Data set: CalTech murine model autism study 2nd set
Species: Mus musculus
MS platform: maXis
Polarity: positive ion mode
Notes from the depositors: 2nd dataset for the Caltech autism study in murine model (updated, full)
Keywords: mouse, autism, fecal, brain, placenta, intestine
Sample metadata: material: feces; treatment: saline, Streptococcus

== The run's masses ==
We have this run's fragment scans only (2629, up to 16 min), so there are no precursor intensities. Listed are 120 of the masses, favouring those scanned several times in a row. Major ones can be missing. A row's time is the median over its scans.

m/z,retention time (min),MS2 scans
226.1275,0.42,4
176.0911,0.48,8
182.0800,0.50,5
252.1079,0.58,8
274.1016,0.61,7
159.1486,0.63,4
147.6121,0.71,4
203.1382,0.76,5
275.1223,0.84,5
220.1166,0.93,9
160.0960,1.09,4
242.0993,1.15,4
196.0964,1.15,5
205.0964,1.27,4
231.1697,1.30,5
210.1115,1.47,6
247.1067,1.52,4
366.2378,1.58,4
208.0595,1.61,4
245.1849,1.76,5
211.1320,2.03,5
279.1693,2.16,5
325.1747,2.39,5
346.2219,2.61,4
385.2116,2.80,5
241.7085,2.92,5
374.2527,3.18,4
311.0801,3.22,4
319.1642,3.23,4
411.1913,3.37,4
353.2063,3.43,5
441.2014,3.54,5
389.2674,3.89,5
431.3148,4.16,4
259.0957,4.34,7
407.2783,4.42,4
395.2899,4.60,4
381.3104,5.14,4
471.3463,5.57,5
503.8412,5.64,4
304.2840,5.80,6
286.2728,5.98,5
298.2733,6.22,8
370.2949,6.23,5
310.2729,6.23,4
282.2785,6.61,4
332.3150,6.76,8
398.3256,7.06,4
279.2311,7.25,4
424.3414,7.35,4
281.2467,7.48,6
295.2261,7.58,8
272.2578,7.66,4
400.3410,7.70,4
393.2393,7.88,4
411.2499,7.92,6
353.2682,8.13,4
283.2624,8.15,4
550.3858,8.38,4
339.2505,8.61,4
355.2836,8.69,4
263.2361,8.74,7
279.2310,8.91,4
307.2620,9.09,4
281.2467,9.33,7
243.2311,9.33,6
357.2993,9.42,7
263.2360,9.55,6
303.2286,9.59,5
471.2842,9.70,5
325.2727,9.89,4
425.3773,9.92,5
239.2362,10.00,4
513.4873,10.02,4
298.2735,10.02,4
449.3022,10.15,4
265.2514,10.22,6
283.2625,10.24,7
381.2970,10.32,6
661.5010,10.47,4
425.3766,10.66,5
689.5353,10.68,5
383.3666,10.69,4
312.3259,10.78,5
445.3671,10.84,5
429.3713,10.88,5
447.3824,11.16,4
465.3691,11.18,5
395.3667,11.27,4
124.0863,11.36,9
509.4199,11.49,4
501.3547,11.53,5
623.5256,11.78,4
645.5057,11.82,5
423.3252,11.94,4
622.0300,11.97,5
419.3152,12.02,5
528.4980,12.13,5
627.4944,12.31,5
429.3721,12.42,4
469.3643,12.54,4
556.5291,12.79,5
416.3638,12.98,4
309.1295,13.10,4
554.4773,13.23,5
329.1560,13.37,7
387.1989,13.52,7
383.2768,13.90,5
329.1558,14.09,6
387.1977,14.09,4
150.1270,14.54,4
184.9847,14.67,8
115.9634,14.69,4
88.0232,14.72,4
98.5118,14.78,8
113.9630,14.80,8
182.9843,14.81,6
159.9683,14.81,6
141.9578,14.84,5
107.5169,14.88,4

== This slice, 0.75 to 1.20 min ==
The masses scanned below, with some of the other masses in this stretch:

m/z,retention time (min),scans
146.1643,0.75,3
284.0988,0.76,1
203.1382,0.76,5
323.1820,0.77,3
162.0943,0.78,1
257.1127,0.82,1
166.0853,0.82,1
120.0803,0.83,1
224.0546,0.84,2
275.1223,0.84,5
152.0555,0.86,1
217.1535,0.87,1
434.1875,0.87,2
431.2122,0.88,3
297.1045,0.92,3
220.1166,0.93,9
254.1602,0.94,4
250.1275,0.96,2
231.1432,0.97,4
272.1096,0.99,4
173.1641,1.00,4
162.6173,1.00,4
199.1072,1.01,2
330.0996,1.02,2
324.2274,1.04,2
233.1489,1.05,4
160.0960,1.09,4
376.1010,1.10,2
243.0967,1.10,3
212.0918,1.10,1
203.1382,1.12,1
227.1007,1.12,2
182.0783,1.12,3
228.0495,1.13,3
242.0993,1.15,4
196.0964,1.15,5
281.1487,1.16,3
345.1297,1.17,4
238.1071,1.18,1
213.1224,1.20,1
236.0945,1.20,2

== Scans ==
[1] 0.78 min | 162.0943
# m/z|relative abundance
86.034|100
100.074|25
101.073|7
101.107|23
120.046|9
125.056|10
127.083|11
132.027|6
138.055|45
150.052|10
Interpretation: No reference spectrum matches. Formula: undetermined. Low-mass fragments fit 101.107 C5H13N2+.

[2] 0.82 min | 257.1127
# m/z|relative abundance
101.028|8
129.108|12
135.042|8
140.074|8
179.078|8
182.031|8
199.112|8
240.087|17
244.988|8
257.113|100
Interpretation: Ion formula probably C11H17N2O5+. This ion alone may not settle the call.

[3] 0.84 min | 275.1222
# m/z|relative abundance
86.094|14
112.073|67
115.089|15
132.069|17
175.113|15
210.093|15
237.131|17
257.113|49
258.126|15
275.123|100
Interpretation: Composition C11H19N2O6+; not identified further. A better scan would help confirm this.

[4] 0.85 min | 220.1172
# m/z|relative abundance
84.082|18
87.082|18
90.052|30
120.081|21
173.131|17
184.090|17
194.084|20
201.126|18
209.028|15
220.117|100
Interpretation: Ion formula probably C9H18NO5+.

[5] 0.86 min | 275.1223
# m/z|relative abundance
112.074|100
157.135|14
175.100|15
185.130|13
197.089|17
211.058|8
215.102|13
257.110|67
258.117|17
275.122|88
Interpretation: Composition C11H19N2O6+; not identified further. A better scan would help confirm this.

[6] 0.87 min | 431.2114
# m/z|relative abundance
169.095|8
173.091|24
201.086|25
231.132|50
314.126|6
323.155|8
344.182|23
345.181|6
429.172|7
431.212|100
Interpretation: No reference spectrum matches. Formula: undetermined. Low-mass fragments fit 173.091 C7H13N2O3+.

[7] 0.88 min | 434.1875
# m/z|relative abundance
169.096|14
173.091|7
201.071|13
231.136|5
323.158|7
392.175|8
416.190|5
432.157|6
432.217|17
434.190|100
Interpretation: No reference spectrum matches. Formula: undetermined. Precursor loses C2H2O to 392.175. Low-mass fragments fit 173.091 C7H13N2O3+.

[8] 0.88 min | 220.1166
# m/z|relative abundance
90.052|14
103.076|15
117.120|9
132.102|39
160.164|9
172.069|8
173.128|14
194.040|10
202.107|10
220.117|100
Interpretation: Ion formula probably C9H18NO5+.

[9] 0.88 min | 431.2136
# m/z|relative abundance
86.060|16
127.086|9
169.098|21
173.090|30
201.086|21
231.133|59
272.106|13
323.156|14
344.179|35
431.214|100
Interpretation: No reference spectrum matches. Formula: undetermined. Low-mass fragments fit 127.086 C6H11N2O+, 86.060 C4H8NO+.

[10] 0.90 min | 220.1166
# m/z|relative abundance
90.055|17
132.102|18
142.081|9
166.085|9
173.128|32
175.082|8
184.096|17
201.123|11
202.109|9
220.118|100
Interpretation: Ion formula probably C9H18NO5+.

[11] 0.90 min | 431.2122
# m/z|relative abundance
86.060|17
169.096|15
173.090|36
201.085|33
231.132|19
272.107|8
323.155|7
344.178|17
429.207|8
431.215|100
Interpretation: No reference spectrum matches. Formula: undetermined. Low-mass fragments fit 86.060 C4H8NO+.

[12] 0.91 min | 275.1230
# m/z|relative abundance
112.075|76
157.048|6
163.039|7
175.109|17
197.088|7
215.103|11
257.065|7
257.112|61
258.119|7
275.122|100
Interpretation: C11H19N2O6+; most likely C11H18N2O6 as [M+H]+. No structure assigned. Likely class: Carboxylic acids and derivatives.
Structure candidates for C11H18N2O6 [M+H]+, most likely first: CC(=O)NCCCC(NC(=O)CCC(=O)O)C(=O)O (in silico) (16%) | CC(=O)NC(CCCNC(=O)CCC(=O)O)C(=O)O (in silico) (5%) | other (79%)
Fragment ions: 112.075 C6H10NO+ | 157.048 C7H9O4+ | 163.039 C9H7O3+ | 215.103 C9H15N2O4+ loss of C2H4O2 | 257.112 C11H17N2O5+ loss of H2O | 275.122 C11H19N2O6+ precursor

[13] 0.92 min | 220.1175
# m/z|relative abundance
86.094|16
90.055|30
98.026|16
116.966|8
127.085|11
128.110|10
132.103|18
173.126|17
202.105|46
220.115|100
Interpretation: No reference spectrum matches. Formula: undetermined. Low-mass fragments fit 90.055 C3H8NO2+.

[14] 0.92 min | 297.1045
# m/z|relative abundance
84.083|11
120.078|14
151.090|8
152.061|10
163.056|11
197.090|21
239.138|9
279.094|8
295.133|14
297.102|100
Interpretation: Comes out with scan 12, and the two masses fit one molecule, C11H18N2O6, as [M+H]+ there and [M+Na]+ here. Without that clue: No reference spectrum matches. Formula: undetermined. Precursor loses H2O to 279.094.

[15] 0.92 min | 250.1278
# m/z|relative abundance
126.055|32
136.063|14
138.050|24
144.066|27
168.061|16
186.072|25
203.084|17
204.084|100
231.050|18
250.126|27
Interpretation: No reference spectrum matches. Formula: undetermined.

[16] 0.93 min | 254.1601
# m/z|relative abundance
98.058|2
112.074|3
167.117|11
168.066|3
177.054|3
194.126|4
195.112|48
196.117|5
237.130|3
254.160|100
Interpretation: C11H20N5O2+; most likely C11H19N5O2 as [M+H]+. No structure assigned. A better scan would help confirm this.
Structure candidates for C11H19N5O2 [M+H]+, most likely first: Verpacamide A, NC(N)=NCCCC1NC(=O)C2CCCN2C1=O (41%) | other (59%)
Fragment ions: 167.117 C9H15N2O+ loss of C2H5N3O | 195.112 C10H15N2O2+ loss of CH5N3 | 254.160 C11H20N5O2+ precursor

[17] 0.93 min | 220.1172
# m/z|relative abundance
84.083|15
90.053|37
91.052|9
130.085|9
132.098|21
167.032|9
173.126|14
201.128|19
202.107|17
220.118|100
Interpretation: Ion formula probably C9H18NO5+.

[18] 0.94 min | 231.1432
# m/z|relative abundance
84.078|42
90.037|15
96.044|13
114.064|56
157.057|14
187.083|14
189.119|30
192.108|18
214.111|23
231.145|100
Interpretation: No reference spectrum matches. Formula: undetermined.

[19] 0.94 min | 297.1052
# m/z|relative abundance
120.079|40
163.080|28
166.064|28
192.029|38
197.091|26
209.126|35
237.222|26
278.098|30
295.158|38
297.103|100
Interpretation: Comes out with scan 12, and the two masses fit one molecule, C11H18N2O6, as [M+H]+ there and [M+Na]+ here. That would make the ion C11H18N2NaO6+.

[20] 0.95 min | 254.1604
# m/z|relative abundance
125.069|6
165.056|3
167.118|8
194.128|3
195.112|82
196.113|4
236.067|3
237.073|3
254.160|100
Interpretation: C11H20N5O2+; most likely C11H19N5O2 as [M+H]+. No structure assigned. Likely class: Carboxylic acids and derivatives. A better scan would help confirm this.
Structure candidates for C11H19N5O2 [M+H]+, most likely first: Verpacamide A, NC(N)=NCCCC1NC(=O)C2CCCN2C1=O (41%) | other (59%)
Fragment ions: 167.118 C9H15N2O+ loss of C2H5N3O | 194.128 C10H16N3O+ loss of CH4N2O | 195.112 C10H15N2O2+ loss of CH5N3 | 254.160 C11H20N5O2+ precursor

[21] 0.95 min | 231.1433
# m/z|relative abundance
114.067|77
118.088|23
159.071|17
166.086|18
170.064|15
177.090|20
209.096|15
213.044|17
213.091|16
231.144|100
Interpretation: Ion formula probably C9H19N4O3+. The call may need more than this one scan.

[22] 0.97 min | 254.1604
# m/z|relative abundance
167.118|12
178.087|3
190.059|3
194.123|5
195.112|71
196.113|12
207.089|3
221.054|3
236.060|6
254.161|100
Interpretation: Ion formula probably C11H20N5O2+. The call may need more than this one scan.
Structure candidates for C11H19N5O2 [M+H]+, most likely first: Verpacamide A, NC(N)=NCCCC1NC(=O)C2CCCN2C1=O (35%) | other (65%)
Fragment ions: 167.118 C9H15N2O+ loss of C2H5N3O | 195.112 C10H15N2O2+ loss of CH5N3 | 254.161 C11H20N5O2+ precursor

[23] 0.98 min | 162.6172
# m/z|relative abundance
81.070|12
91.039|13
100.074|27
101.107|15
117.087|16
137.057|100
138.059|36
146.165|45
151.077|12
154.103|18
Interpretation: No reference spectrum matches. Formula: undetermined.

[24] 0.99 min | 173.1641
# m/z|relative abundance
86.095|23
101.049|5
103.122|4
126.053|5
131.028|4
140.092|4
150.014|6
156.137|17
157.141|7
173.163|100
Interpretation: C9H21N2O+; most likely C9H20N2O as [M+H]+. No structure assigned.

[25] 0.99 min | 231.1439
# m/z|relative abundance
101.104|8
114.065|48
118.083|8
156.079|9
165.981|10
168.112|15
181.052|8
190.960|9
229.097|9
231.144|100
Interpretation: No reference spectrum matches. Formula: undetermined. Low-mass fragments fit 168.112 C8H14N3O+, 114.065 C4H8N3O+.

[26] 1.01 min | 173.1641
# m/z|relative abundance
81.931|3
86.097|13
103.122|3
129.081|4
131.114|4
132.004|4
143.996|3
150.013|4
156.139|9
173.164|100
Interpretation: C9H21N2O+; most likely C9H20N2O as [M+H]+. No structure assigned.

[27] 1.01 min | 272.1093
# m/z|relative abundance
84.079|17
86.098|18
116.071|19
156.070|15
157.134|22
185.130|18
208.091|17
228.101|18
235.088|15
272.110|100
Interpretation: Ion formula probably C10H19NNaO6+. This ion alone may not settle the call.

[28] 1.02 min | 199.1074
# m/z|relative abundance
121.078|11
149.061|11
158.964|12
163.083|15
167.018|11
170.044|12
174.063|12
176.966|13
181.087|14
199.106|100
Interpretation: Ion formula probably C9H15N2O3+.

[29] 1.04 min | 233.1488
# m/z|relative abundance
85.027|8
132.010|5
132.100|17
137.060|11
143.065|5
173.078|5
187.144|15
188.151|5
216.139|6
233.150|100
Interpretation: C10H21N2O4+; most likely C10H20N2O4 as [M+H]+. No structure assigned.

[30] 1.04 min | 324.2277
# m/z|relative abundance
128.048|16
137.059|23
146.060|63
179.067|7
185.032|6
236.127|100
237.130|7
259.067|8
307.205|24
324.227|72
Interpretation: Ion formula probably C17H30N3O3+.
Fragment ions: 128.048 C9H6N+ | 137.059 C8H9O2+ | 146.060 C9H8NO+ | 236.127 C13H18NO3+ loss of C4H12N2 | 324.227 C17H30N3O3+ precursor

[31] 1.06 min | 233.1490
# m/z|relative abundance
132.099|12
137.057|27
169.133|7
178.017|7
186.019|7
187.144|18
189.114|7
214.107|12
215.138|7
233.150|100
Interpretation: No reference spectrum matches. Formula: undetermined. Precursor loses H2O to 215.138, CH2O2 to 187.144, CH2O2 + H2O to 169.133. Low-mass fragments fit 169.133 C9H17N2O+.

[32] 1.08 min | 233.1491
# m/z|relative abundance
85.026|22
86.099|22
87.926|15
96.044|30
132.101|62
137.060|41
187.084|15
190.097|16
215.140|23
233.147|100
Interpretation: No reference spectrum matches. Ranked ion formulas (unconfirmed): C10H21N2O4+, score 0.35. Low-mass fragments fit 132.101 C6H14NO2+.

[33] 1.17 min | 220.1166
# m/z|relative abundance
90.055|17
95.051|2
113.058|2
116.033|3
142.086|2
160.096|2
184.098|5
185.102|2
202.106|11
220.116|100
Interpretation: Composition C9H18NO5+; not identified further.
Structure candidates for C9H17NO5 [M+H]+, most likely first: pantothenic acid, CC(C)(CO)C(O)C(=O)NCCC(=O)O (34%) | other (66%)
Fragment ions: 90.055 C3H8NO2+ | 116.033 C4H6NO3+ | 142.086 C7H12NO2+ loss of C2H6O3 | 160.096 C7H14NO3+ loss of C2H4O2 | 202.106 C9H16NO4+ loss of H2O | 220.116 C9H18NO5+ precursor

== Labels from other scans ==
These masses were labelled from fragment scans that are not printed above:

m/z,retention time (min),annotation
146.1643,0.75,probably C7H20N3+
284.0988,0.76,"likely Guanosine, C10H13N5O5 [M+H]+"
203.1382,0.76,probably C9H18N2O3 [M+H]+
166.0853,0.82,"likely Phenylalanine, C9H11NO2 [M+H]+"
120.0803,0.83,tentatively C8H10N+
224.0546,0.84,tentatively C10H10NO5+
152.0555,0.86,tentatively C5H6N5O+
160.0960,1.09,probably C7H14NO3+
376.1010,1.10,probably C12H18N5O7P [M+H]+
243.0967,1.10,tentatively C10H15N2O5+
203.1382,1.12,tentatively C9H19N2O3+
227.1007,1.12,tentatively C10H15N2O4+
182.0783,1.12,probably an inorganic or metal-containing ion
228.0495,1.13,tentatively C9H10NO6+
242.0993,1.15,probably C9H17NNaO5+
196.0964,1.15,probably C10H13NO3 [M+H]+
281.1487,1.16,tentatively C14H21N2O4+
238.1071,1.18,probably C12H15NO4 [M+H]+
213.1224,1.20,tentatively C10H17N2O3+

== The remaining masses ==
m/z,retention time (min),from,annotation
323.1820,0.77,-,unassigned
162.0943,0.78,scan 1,unassigned
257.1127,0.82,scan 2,tentatively C11H17N2O5+
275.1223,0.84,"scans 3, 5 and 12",probably C11H18N2O6 [M+H]+
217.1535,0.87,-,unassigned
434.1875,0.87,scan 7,unassigned
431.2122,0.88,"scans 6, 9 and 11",unassigned
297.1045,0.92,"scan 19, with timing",probably [M+Na]+ of the molecule that gives 275.1223 (C11H18N2O6)
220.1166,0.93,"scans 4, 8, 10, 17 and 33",tentatively C9H18NO5+
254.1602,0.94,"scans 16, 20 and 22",probably C11H19N5O2 [M+H]+
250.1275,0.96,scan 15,unassigned
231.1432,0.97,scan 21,tentatively C9H19N4O3+
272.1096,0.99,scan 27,tentatively C10H19NNaO6+
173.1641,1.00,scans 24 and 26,probably C9H20N2O [M+H]+
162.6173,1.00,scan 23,unassigned
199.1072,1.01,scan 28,tentatively C9H15N2O3+
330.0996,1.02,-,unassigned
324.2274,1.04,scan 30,tentatively C17H30N3O3+
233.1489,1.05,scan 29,probably C10H20N2O4 [M+H]+
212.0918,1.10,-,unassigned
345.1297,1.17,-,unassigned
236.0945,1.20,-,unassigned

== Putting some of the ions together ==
- At 0.84 min, 2 masses probably come from one molecule, C11H18N2O6: 275.1223 [M+H]+ and 297.1045 [M+Na]+.